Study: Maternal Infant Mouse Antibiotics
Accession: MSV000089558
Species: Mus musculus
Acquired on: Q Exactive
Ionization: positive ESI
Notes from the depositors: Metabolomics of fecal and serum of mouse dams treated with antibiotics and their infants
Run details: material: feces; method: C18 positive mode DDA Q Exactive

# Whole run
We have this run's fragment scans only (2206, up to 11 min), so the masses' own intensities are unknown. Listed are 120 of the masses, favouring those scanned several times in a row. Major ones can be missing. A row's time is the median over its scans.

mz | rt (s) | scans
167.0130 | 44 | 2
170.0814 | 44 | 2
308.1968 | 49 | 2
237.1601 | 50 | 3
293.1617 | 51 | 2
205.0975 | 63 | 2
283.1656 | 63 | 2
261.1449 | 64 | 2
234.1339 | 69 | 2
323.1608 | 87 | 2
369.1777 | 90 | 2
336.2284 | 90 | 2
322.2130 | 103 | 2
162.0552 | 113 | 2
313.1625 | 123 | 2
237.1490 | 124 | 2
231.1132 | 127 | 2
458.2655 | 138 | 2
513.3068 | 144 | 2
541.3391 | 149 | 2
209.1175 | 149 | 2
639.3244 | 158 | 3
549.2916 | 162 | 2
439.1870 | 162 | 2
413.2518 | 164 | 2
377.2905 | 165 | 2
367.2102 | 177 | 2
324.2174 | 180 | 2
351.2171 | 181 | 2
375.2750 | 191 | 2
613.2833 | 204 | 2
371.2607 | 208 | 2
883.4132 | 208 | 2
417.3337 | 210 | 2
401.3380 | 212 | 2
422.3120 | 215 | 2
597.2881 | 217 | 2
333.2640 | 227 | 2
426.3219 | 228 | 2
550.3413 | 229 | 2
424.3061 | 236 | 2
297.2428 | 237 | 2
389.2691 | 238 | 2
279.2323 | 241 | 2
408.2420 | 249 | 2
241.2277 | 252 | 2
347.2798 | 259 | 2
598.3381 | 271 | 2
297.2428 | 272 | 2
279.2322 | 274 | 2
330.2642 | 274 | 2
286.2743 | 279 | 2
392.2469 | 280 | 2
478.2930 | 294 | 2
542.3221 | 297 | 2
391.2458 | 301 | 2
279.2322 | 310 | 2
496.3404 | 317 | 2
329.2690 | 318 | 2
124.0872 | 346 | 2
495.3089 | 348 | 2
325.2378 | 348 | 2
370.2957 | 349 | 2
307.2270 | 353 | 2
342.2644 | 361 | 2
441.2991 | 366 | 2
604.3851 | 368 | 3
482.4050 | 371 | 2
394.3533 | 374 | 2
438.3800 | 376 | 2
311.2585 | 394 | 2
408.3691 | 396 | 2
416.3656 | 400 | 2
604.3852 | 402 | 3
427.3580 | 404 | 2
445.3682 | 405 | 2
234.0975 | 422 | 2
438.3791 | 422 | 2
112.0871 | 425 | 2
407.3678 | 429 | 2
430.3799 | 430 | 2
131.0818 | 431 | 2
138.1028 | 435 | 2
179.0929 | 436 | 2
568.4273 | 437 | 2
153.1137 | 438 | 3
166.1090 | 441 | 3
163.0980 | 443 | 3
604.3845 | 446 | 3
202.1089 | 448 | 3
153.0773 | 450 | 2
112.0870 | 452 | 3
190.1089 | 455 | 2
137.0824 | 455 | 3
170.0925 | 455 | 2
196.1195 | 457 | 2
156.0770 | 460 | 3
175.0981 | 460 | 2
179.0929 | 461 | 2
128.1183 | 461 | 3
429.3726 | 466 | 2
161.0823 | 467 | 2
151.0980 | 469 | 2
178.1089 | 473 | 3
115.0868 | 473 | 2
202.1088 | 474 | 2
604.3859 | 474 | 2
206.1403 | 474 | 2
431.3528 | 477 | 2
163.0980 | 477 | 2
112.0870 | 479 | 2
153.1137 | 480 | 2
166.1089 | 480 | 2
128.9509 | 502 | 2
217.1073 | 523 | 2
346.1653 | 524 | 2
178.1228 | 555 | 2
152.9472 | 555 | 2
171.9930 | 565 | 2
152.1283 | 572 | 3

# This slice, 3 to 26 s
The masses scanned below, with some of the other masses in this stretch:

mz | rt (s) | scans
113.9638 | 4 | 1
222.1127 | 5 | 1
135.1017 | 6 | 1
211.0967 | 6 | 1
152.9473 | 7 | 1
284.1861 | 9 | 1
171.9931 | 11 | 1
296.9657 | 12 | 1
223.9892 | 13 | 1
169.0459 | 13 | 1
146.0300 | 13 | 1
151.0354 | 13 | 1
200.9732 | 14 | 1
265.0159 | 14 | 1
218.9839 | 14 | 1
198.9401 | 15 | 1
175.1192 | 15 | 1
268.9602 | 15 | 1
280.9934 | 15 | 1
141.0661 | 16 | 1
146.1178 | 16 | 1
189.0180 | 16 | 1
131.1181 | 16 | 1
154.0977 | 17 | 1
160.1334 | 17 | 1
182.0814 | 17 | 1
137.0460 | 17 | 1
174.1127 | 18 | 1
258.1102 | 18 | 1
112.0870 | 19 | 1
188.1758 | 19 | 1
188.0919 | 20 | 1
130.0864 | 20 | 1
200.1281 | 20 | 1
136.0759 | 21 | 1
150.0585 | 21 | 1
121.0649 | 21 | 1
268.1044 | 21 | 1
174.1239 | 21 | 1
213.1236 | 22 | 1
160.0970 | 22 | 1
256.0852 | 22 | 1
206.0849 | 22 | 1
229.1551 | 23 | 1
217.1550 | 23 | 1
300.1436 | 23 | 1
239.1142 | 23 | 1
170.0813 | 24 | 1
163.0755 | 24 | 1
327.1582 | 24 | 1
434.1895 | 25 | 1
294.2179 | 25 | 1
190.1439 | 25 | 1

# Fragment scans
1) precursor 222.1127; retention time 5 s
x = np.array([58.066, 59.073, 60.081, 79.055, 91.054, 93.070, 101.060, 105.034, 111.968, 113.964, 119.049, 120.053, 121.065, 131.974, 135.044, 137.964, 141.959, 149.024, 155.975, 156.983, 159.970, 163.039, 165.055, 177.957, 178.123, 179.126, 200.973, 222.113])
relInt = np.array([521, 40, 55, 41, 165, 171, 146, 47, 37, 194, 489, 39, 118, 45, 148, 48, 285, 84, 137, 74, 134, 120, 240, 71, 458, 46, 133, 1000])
The ion is C12H16NO3+. (p = 1.00).
Annotated peaks:
- m/z 58.066 C3H8N+ (C9H8O3 lost)
- m/z 60.081 C3H10N+ (C9H6O3 lost)
- m/z 79.055 C6H7+ (C6H9NO3 lost)
- m/z 91.054 C7H7+ (C5H9NO3 lost)
- m/z 93.070 C7H9+ (C5H7NO3 lost)
- m/z 101.060 C5H9O2+ (C7H7NO lost)
- m/z 105.034 C7H5O+ (C5H11NO2 lost)
- m/z 119.049 C8H7O+ (C4H9NO2 lost)
- m/z 121.065 C8H9O+ (C4H7NO2 lost)
- m/z 135.044 C8H7O2+ (C4H9NO lost)
- m/z 149.024 C8H5O3+ (C4H11N lost)
- m/z 163.039 C9H7O3+ (C3H9N lost)
- m/z 165.055 C9H9O3+ (C3H7N lost)
- m/z 178.123 C11H16NO+ (CO2 lost)
- m/z 222.113 precursor

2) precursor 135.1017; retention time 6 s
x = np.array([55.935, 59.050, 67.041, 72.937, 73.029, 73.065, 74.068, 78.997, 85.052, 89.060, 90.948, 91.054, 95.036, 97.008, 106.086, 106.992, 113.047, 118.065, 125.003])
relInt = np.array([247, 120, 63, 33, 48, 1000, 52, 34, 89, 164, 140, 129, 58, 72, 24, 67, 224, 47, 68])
C6H15O3+; most likely C6H14O3 as [M+H]+. No structure assigned. (p = 0.99). Class: Organooxygen compounds.
Annotated peaks:
- m/z 59.050 C3H7O+ (C3H8O2 lost)
- m/z 73.029 C3H5O2+
- m/z 73.065 C4H9O+ (C2H6O2 lost)
- m/z 89.060 C4H9O2+ (C2H6O lost)

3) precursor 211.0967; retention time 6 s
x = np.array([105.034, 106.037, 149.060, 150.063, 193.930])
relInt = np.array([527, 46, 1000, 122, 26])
C11H15O4+; most likely C11H14O4 as [M+H]+. No structure assigned. (p = 1.00). Class: Benzene and substituted derivatives.
Candidates for C11H14O4 [M+H]+, with the chance of each:
- 0.57 2-(2-Hydroxyethoxy)ethyl benzoate, O=C(OCCOCCO)c1ccccc1
- 0.43 other
Annotated peaks:
- m/z 105.034 C7H5O+ (C4H10O3 lost)
- m/z 149.060 C9H9O2+ (C2H6O2 lost)

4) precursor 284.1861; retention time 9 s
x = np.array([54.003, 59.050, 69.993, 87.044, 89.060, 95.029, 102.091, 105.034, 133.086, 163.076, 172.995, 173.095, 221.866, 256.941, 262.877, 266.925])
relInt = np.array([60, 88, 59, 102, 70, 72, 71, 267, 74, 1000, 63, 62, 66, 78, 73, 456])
Best ion formula, uncertain: C15H26NO4+. Some main peaks are unassigned, so the spectrum may be mixed.

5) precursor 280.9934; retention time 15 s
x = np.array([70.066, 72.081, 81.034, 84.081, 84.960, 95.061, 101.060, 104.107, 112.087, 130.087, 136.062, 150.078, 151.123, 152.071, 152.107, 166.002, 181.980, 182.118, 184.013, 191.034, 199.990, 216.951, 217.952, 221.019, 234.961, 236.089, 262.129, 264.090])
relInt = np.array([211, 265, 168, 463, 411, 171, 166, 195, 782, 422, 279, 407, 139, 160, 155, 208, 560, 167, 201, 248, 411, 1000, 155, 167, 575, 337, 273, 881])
By mass alone: 72.081 C4H10N+, 70.066 C4H8N+. No formula scored well. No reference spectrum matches.

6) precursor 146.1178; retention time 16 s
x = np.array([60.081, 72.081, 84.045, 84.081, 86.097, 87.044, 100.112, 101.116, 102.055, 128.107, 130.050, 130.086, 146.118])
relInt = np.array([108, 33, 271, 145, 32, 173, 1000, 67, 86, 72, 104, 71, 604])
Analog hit: a known compound | CC(O)CNC(C)C(=O)O | [M+H]+ | delta -1.9793 | +CH2 -O. Likely C7H15NO2, observed as [M+H]+. The scaffold is a hypothesis.
Annotated peaks:
- m/z 72.081 C4H10N+ (C3H6O2 lost)
- m/z 84.045 C4H6NO+
- m/z 84.081 C5H10N+ (C2H6O2 lost)
- m/z 86.097 C5H12N+ (C2H4O2 lost)
- m/z 100.112 C6H14N+ (CH2O2 lost)
- m/z 102.055 C4H8NO2+ (C3H8 lost)
- m/z 128.107 C7H14NO+ (H2O lost)
- m/z 130.086 C6H12NO2+ (CH4 lost)
- m/z 146.118 precursor

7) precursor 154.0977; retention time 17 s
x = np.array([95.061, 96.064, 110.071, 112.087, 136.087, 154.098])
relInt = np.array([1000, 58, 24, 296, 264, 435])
The ion is C7H12N3O+. (p = 1.00).
Annotated peaks:
- m/z 95.061 C5H7N2+ (C2H5NO lost)
- m/z 112.087 C5H10N3+ (C2H2O lost)
- m/z 136.087 C7H10N3+ (H2O lost)
- m/z 154.098 precursor

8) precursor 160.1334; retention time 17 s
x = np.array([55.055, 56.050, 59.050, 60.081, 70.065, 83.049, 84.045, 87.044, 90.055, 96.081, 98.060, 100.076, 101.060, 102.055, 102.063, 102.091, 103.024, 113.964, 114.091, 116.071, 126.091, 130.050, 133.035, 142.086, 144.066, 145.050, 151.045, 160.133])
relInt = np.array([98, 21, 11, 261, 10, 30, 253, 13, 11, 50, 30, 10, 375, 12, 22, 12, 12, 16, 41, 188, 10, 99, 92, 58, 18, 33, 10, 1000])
The ion is C8H18NO2+. (p = 1.00).
Annotated peaks:
- m/z 55.055 C4H7+ (C4H11NO2 lost)
- m/z 56.050 C3H6N+ (C5H12O2 lost)
- m/z 60.081 C3H10N+ (C5H8O2 lost)
- m/z 83.049 C5H7O+
- m/z 84.045 C4H6NO+
- m/z 96.081 C6H10N+
- m/z 98.060 C5H8NO+
- m/z 101.060 C5H9O2+ (C3H9N lost)
- m/z 114.091 C6H12NO+ (C2H6O lost)
- m/z 116.071 C5H10NO2+ (C3H8 lost)
- m/z 160.133 precursor

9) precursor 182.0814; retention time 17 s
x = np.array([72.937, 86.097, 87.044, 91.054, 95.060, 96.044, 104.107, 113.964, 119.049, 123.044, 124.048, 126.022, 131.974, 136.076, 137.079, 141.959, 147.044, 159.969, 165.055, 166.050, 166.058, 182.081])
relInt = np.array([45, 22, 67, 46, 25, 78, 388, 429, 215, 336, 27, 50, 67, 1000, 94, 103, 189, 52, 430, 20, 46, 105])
C9H11NO3, seen as [M+H]+; assigned to Tyrosine, NC(Cc1ccc(O)cc1)C(=O)O. (p = 0.92). Class: Carboxylic acids and derivatives.
Candidates for C9H11NO3 [M+H]+, with the chance of each:
- 0.92 Tyrosine, NC(Cc1ccc(O)cc1)C(=O)O
- 0.08 other
Annotated peaks:
- m/z 87.044 C4H7O2+ (C5H5NO lost)
- m/z 91.054 C7H7+ benzyl/tropylium
- m/z 96.044 C5H6NO+ (C4H6O2 lost)
- m/z 119.049 C8H7O+ (CH5NO2 lost)
- m/z 123.044 C7H7O2+ (C2H5NO lost)
- m/z 136.076 C8H10NO+ tyrosine immonium
- m/z 147.044 C9H7O2+ (H2O + NH3 lost)
- m/z 165.055 C9H9O3+ (NH3 lost)
- m/z 182.081 precursor

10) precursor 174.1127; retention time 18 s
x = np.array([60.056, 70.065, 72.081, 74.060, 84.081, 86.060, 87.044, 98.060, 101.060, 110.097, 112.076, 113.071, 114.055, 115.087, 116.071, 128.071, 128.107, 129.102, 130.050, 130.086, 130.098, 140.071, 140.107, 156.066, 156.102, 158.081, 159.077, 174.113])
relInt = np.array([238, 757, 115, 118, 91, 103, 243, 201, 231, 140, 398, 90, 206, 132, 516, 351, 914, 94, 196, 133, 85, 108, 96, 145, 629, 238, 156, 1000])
C8H16NO3+; most likely C8H15NO3 as [M+H]+. No structure assigned. (p = 0.85).
Annotated peaks:
- m/z 70.065 C4H8N+ (C4H8O3 lost)
- m/z 72.081 C4H10N+ (C4H6O3 lost)
- m/z 74.060 C3H8NO+ (C5H8O2 lost)
- m/z 84.081 C5H10N+ (C3H6O3 lost)
- m/z 86.060 C4H8NO+ (C4H8O2 lost)
- m/z 87.044 C4H7O2+ (C4H9NO lost)
- m/z 98.060 C5H8NO+ (C3H8O2 lost)
- m/z 101.060 C5H9O2+ (C3H7NO lost)
- m/z 110.097 C7H12N+ (CH2O2 + H2O lost)
- m/z 112.076 C6H10NO+ (C2H6O2 lost)
- m/z 114.055 C5H8NO2+ (C3H8O lost)
- m/z 116.071 C5H10NO2+ (C3H6O lost)
- m/z 128.071 C6H10NO2+ (C2H6O lost)
- m/z 128.107 C7H14NO+ (CH2O2 lost)
- m/z 130.050 C5H8NO3+ (C3H8 lost)
- m/z 130.086 C6H12NO2+ (C2H4O lost)
- m/z 140.071 C7H10NO2+
- m/z 156.102 C8H14NO2+ (H2O lost)
- m/z 158.081 C7H12NO3+ (CH4 lost)
- m/z 174.113 precursor

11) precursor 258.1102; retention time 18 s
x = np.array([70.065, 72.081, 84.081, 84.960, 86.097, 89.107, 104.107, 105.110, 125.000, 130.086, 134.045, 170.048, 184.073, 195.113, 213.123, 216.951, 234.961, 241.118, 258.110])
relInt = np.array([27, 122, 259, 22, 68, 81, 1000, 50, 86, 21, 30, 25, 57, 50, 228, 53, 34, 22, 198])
The ion is C8H21NO6P+. (p = 1.00). Class: Glycerophospholipids.
Annotated peaks:
- m/z 72.081 C4H10N+ (C4H11O6P lost)
- m/z 84.081 C5H10N+
- m/z 86.097 C5H12N+ (C3H9O6P lost)
- m/z 104.107 C5H14NO+ (C3H7O5P lost)
- m/z 125.000 C2H6O4P+ (C6H15NO2 lost)
- m/z 184.073 C5H15NO4P+ (C3H6O2 lost)
- m/z 258.110 precursor

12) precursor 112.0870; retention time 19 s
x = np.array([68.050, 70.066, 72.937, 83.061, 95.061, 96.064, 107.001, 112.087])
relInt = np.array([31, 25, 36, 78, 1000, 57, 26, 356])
The ion is C5H10N3+. (p = 1.00). Class: Organonitrogen compounds. May be an in-source fragment.
Annotated peaks:
- m/z 83.061 C4H7N2+ (CH3N lost)
- m/z 95.061 C5H7N2+ (NH3 lost)
- m/z 112.087 precursor

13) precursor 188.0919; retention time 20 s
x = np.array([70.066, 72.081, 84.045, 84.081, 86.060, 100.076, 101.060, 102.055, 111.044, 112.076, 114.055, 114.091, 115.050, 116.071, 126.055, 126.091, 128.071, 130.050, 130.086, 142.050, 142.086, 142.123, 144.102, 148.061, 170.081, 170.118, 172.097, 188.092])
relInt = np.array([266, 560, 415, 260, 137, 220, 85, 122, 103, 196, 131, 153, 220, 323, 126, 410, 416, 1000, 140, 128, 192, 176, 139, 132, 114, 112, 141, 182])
C8H14NO4+; most likely C8H13NO4 as [M+H]+. No structure assigned. (p = 0.96). Class: Carboxylic acids and derivatives.
Candidates for C8H13NO4 [M+H]+, with the chance of each:
- 0.19 2-(prop-1-en-2-ylamino)pentanedioic acid, C=C(C)NC(CCC(=O)O)C(=O)O
- 0.81 other
Annotated peaks:
- m/z 70.066 C4H8N+ (C4H6O4 lost)
- m/z 72.081 C4H10N+ (C4H4O4 lost)
- m/z 84.045 C4H6NO+ (C4H8O3 lost)
- m/z 84.081 C5H10N+ (C3H4O4 lost)
- m/z 86.060 C4H8NO+ (C4H6O3 lost)
- m/z 100.076 C5H10NO+ (C3H4O3 lost)
- m/z 101.060 C5H9O2+ (C3H5NO2 lost)
- m/z 102.055 C4H8NO2+ (C4H6O2 lost)
- m/z 111.044 C6H7O2+ (C2H7NO2 lost)
- m/z 112.076 C6H10NO+ (C2H4O3 lost)
- m/z 114.055 C5H8NO2+ (C3H6O2 lost)
- m/z 114.091 C6H12NO+ (C2H2O3 lost)
- m/z 116.071 C5H10NO2+ (C3H4O2 lost)
- m/z 126.055 C6H8NO2+ (C2H6O2 lost)
- m/z 126.091 C7H12NO+ (CH2O3 lost)
- m/z 128.071 C6H10NO2+ (C2H4O2 lost)
- m/z 130.050 C5H8NO3+ (C3H6O lost)
- m/z 130.086 C6H12NO2+ (C2H2O2 lost)
- m/z 142.050 C6H8NO3+ (C2H6O lost)
- m/z 142.086 C7H12NO2+ (CH2O2 lost)
- m/z 144.102 C7H14NO2+ (CO2 lost)
- m/z 148.061 C5H10NO4+ (C3H4 lost)
- m/z 170.081 C8H12NO3+ (H2O lost)
- m/z 188.092 precursor

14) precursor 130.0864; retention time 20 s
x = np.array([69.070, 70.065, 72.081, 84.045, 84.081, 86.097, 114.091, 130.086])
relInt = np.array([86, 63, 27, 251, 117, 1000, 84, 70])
The ion is C6H12NO2+. (p = 1.00).
Annotated peaks:
- m/z 69.070 C5H9+ (CH3NO2 lost)
- m/z 70.065 C4H8N+ (C2H4O2 lost)
- m/z 84.045 C4H6NO+ (C2H6O lost)
- m/z 84.081 C5H10N+ (CH2O2 lost)
- m/z 86.097 C5H12N+ (CO2 lost)
- m/z 130.086 precursor

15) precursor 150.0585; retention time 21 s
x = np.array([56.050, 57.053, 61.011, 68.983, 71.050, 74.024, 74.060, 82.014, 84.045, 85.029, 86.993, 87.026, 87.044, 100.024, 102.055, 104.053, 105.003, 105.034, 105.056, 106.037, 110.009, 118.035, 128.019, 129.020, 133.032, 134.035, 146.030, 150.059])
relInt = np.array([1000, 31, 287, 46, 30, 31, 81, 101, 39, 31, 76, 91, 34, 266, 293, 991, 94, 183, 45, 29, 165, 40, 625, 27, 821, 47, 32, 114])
[M+H]+ of C5H11NO2S. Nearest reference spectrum Methionine, CSCCC(N)C(=O)O; the fit is partial, so an isomer is as likely. (Organic acids and derivatives > Carboxylic acids and derivatives).
Annotated peaks:
- m/z 56.050 C3H6N+ (C2H6O2S lost)
- m/z 61.011 C2H5S+ (C3H7NO2 lost)
- m/z 74.024 C2H4NO2+ (C3H8S lost)
- m/z 74.060 C3H8NO+ (C2H4OS lost)
- m/z 84.045 C4H6NO+
- m/z 85.029 C4H5O2+
- m/z 87.026 C4H7S+ (CH5NO2 lost)
- m/z 102.055 C4H8NO2+ (CH4S lost)
- m/z 104.053 C4H10NS+ (CH2O2 lost)
- m/z 133.032 C5H9O2S+ (NH3 lost)
- m/z 150.059 precursor

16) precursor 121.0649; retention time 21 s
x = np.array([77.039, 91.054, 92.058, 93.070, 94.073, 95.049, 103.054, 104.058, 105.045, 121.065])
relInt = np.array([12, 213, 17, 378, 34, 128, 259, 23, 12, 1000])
The ion is C8H9O+. (p = 1.00).
Annotated peaks:
- m/z 91.054 C7H7+ (CH2O lost)
- m/z 93.070 C7H9+ (CO lost)
- m/z 95.049 C6H7O+ (C2H2 lost)
- m/z 103.054 C8H7+ (H2O lost)
- m/z 121.065 precursor

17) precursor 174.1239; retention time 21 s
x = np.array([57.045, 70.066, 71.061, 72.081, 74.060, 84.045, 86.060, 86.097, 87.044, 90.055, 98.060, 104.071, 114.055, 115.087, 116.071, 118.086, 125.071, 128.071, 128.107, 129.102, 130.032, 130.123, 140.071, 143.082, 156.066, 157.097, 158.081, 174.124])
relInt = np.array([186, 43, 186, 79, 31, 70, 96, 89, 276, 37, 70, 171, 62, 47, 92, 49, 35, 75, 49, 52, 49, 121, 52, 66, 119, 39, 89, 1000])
C7H16N3O2+; most likely C7H15N3O2 as [M+H]+. No structure assigned. (p = 0.90). Class: Carboxylic acids and derivatives.
Candidates for C7H15N3O2 [M+H]+, with the chance of each:
- 0.12 CN=C(NC)NCCCC(=O)O (in silico)
- 0.88 other
Annotated peaks:
- m/z 57.045 C2H5N2+ (C5H11NO2 lost)
- m/z 70.066 C4H8N+ (C3H8N2O2 lost)
- m/z 71.061 C3H7N2+ (C4H9NO2 lost)
- m/z 72.081 C4H10N+ (C3H6N2O2 lost)
- m/z 74.060 C3H8NO+ (C4H8N2O lost)
- m/z 84.045 C4H6NO+ (C3H10N2O lost)
- m/z 86.060 C4H8NO+ (C3H8N2O lost)
- m/z 86.097 C5H12N+ (C2H4N2O2 lost)
- m/z 87.044 C4H7O2+ (C3H9N3 lost)
- m/z 90.055 C3H8NO2+ (C4H8N2 lost)
- m/z 98.060 C5H8NO+ (C2H8N2O lost)
- m/z 104.071 C4H10NO2+ (C3H6N2 lost)
- m/z 114.055 C5H8NO2+ (C2H8N2 lost)
- m/z 115.087 C5H11N2O+ (C2H5NO lost)
- m/z 116.071 C5H10NO2+ (C2H6N2 lost)
- m/z 118.086 C5H12NO2+ (C2H4N2 lost)
- m/z 125.071 C6H9N2O+
- m/z 128.071 C6H10NO2+ (CH6N2 lost)
- m/z 129.102 C6H13N2O+ (CH3NO lost)
- m/z 143.082 C6H11N2O2+ (CH5N lost)
- m/z 157.097 C7H13N2O2+ (NH3 lost)
- m/z 174.124 precursor

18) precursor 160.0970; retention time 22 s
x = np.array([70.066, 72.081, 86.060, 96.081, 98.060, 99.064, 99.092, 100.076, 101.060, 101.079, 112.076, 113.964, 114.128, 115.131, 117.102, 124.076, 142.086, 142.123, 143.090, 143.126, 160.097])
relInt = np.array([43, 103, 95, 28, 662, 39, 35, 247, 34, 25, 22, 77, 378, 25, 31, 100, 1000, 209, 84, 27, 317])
C7H14NO3+; most likely C7H13NO3 as [M+H]+. No structure assigned. (p = 0.99). Class: Pyrrolidines.
Candidates for C7H13NO3 [M+H]+, with the chance of each:
- 0.19 1-(2,3-dihydroxypropyl)pyrrolidin-2-one, O=C1CCCN1CC(O)CO (in silico)
- 0.81 other
Annotated peaks:
- m/z 70.066 C4H8N+ (C3H6O3 lost)
- m/z 72.081 C4H10N+ (C3H4O3 lost)
- m/z 86.060 C4H8NO+ (C3H6O2 lost)
- m/z 98.060 C5H8NO+ (C2H6O2 lost)
- m/z 100.076 C5H10NO+ (C2H4O2 lost)
- m/z 124.076 C7H10NO+ (2 H2O lost)
- m/z 142.086 C7H12NO2+ (H2O lost)
- m/z 160.097 precursor

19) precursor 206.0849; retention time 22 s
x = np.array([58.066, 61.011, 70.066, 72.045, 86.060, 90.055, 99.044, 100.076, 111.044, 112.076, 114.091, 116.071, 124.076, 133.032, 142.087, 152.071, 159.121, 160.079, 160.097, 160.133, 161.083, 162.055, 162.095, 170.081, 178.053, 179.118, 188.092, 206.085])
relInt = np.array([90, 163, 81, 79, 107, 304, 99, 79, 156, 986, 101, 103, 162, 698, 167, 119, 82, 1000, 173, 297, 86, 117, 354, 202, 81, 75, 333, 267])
C8H16NO3S+; most likely C8H15NO3S as [M+H]+. No structure assigned. (p = 0.96). Class: Carboxylic acids and derivatives.
Candidates for C8H15NO3S [M+H]+, with the chance of each:
- 0.18 N-propanoyl-methionine, CCC(=O)NC(CCSC)C(=O)O
- 0.82 other
Annotated peaks:
- m/z 58.066 C3H8N+ (C5H8O3S lost)
- m/z 61.011 C2H5S+ (C6H11NO3 lost)
- m/z 70.066 C4H8N+ (C4H8O3S lost)
- m/z 72.045 C3H6NO+ (C5H10O2S lost)
- m/z 86.060 C4H8NO+ (C4H8O2S lost)
- m/z 90.055 C3H8NO2+ (C5H8OS lost)
- m/z 99.044 C5H7O2+ (C3H9NOS lost)
- m/z 100.076 C5H10NO+ (C3H6O2S lost)
- m/z 111.044 C6H7O2+
- m/z 112.076 C6H10NO+ (C2H6O2S lost)
- m/z 114.091 C6H12NO+ (C2H4O2S lost)
- m/z 116.071 C5H10NO2+ (C3H6OS lost)
- m/z 124.076 C7H10NO+
- m/z 133.032 C5H9O2S+ (C3H7NO lost)
- m/z 142.087 C7H12NO2+ (CH4OS lost)
- m/z 152.071 C8H10NO2+
- m/z 160.079 C7H14NOS+ (CH2O2 lost)
- m/z 160.097 C7H14NO3+ (CH2S lost)
- m/z 162.095 C7H16NOS+ (CO2 lost)
- m/z 170.081 C8H12NO3+
- m/z 178.053 C6H12NO3S+ (C2H4 lost)
- m/z 206.085 precursor

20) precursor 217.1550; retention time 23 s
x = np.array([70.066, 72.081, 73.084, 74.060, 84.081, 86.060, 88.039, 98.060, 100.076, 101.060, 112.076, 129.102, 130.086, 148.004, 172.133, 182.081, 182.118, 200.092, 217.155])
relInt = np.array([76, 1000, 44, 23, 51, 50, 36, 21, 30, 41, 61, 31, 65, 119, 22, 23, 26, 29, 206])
C10H21N2O3+; most likely C10H20N2O3 as [M+H]+. No structure assigned. (p = 0.97). Class: Carboxylic acids and derivatives.
Annotated peaks:
- m/z 70.066 C4H8N+ (C6H13NO3 lost)
- m/z 72.081 C4H10N+ (C6H11NO3 lost)
- m/z 84.081 C5H10N+ (C5H11NO3 lost)
- m/z 86.060 C4H8NO+ (C6H13NO2 lost)
- m/z 101.060 C5H9O2+ (C5H12N2O lost)
- m/z 112.076 C6H10NO+ (C4H11NO2 lost)
- m/z 130.086 C6H12NO2+ (C4H9NO lost)
- m/z 217.155 precursor

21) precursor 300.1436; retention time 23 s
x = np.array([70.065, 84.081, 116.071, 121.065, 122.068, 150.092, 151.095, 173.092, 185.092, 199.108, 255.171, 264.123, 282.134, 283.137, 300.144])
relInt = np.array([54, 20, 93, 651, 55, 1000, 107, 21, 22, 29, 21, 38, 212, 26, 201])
C14H22NO6+; most likely C14H21NO6 as [M+H]+. No structure assigned. (p = 0.99).
Candidates for C14H21NO6 [M+H]+, with the chance of each:
- 0.07 OCC1OC(O)(CNCCc2ccc(O)cc2)C(O)C1O (in silico)
- 0.07 O=C(CNCCc1ccc(O)cc1)C(O)C(O)C(O)CO (in silico)
- 0.86 other
Annotated peaks:
- m/z 70.065 C4H8N+
- m/z 116.071 C5H10NO2+ (C9H12O4 lost)
- m/z 121.065 C8H9O+ (C6H13NO5 lost)
- m/z 150.092 C9H12NO+ (C5H10O5 lost)
- m/z 282.134 C14H20NO5+ (H2O lost)
- m/z 300.144 precursor

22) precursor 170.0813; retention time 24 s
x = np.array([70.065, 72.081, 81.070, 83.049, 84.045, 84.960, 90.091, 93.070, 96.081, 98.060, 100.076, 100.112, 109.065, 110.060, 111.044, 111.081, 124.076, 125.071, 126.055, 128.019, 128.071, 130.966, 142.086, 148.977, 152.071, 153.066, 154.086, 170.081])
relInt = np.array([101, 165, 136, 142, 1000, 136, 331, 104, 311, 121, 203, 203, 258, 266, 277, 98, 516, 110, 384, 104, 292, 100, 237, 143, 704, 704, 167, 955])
Comes out with scan 13, and together they fit one molecule, C8H13NO4, as [M+H]+ there and [M+H-H2O]+ here. So this ion is probably C8H12NO3+.
Annotated peaks:
- m/z 70.065 C4H8N+ (C4H4O3 lost)
- m/z 72.081 C4H10N+ (C4H2O3 lost)
- m/z 81.070 C6H9+ (C2H3NO3 lost)
- m/z 83.049 C5H7O+ (C3H5NO2 lost)
- m/z 84.045 C4H6NO+ (C4H6O2 lost)
- m/z 93.070 C7H9+ (CH3NO3 lost)
- m/z 96.081 C6H10N+ (C2H2O3 lost)
- m/z 98.060 C5H8NO+ (C3H4O2 lost)
- m/z 100.076 C5H10NO+ (C3H2O2 lost)
- m/z 109.065 C7H9O+ (CH3NO2 lost)
- m/z 110.060 C6H8NO+ (C2H4O2 lost)
- m/z 111.044 C6H7O2+ (C2H5NO lost)
- m/z 111.081 C7H11O+ (CHNO2 lost)
- m/z 124.076 C7H10NO+ (CH2O2 lost)
- m/z 126.055 C6H8NO2+ (C2H4O lost)
- m/z 128.071 C6H10NO2+ (C2H2O lost)
- m/z 142.086 C7H12NO2+ (CO lost)
- m/z 152.071 C8H10NO2+ (H2O lost)
- m/z 170.081 precursor

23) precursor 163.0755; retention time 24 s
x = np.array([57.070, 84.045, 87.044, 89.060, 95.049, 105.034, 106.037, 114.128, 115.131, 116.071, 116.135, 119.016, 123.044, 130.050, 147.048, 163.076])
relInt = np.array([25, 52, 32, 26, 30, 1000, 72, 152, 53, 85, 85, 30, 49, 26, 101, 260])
The ion is C10H11O2+. May be an in-source fragment. (p = 0.98).
Annotated peaks:
- m/z 105.034 C7H5O+ (C3H6O lost)
- m/z 123.044 C7H7O2+ (C3H4 lost)
- m/z 163.076 precursor

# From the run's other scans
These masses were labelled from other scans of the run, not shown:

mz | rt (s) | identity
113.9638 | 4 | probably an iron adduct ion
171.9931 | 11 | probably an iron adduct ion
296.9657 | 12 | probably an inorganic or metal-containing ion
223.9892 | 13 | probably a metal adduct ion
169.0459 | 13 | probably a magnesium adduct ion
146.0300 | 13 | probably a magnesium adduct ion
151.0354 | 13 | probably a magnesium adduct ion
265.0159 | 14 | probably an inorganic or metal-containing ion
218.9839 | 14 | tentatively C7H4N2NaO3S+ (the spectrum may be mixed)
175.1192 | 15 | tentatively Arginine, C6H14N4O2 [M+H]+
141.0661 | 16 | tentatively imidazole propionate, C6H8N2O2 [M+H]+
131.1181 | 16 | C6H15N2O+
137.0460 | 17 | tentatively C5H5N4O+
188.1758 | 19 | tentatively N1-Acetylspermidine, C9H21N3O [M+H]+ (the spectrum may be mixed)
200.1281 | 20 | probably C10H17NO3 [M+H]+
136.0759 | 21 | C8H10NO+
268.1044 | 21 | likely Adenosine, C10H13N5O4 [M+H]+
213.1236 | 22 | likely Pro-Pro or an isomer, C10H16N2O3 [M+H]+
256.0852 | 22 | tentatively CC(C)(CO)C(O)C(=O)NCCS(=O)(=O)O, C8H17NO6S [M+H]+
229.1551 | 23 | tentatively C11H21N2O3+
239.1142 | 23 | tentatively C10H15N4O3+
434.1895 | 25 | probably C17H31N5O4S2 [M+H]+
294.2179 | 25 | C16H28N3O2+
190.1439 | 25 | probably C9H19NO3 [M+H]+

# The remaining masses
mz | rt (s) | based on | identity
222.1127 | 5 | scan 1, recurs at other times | C12H16NO3+ (perhaps background, or a peak's tail)
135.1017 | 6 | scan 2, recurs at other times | probably C6H14O3 [M+H]+ (perhaps background, or a peak's tail)
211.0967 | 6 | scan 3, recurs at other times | probably C11H14O4 [M+H]+ (perhaps background, or a peak's tail)
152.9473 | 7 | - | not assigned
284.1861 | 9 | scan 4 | tentatively C15H26NO4+ (the spectrum may be mixed)
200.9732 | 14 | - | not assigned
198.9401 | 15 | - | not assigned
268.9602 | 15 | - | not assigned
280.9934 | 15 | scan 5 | not assigned
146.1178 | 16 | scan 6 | probably C7H15NO2 [M+H]+
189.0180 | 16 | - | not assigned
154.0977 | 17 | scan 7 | C7H12N3O+
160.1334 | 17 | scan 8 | C8H18NO2+
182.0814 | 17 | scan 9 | Tyrosine, C9H11NO3 [M+H]+
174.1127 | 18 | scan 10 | probably C8H15NO3 [M+H]+
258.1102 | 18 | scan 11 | C8H21NO6P+
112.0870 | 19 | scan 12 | C5H10N3+
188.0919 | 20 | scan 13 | probably C8H13NO4 [M+H]+
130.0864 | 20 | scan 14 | C6H12NO2+
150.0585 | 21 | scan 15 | tentatively Methionine or an isomer, C5H11NO2S [M+H]+
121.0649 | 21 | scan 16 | C8H9O+
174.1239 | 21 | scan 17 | probably C7H15N3O2 [M+H]+
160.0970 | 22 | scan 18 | probably C7H13NO3 [M+H]+
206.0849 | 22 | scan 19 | probably C8H15NO3S [M+H]+
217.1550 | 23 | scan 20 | probably C10H20N2O3 [M+H]+
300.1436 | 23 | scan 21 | probably C14H21NO6 [M+H]+
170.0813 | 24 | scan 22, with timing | probably [M+H-H2O]+ of the molecule that gives 188.0919 (C8H13NO4)
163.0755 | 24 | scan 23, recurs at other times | C10H11O2+ (perhaps background, or a peak's tail)
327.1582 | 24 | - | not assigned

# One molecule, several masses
- At 20 s, 2 masses probably come from one molecule, C8H13NO4: 188.0919 [M+H]+ and 170.0813 [M+H-H2O]+.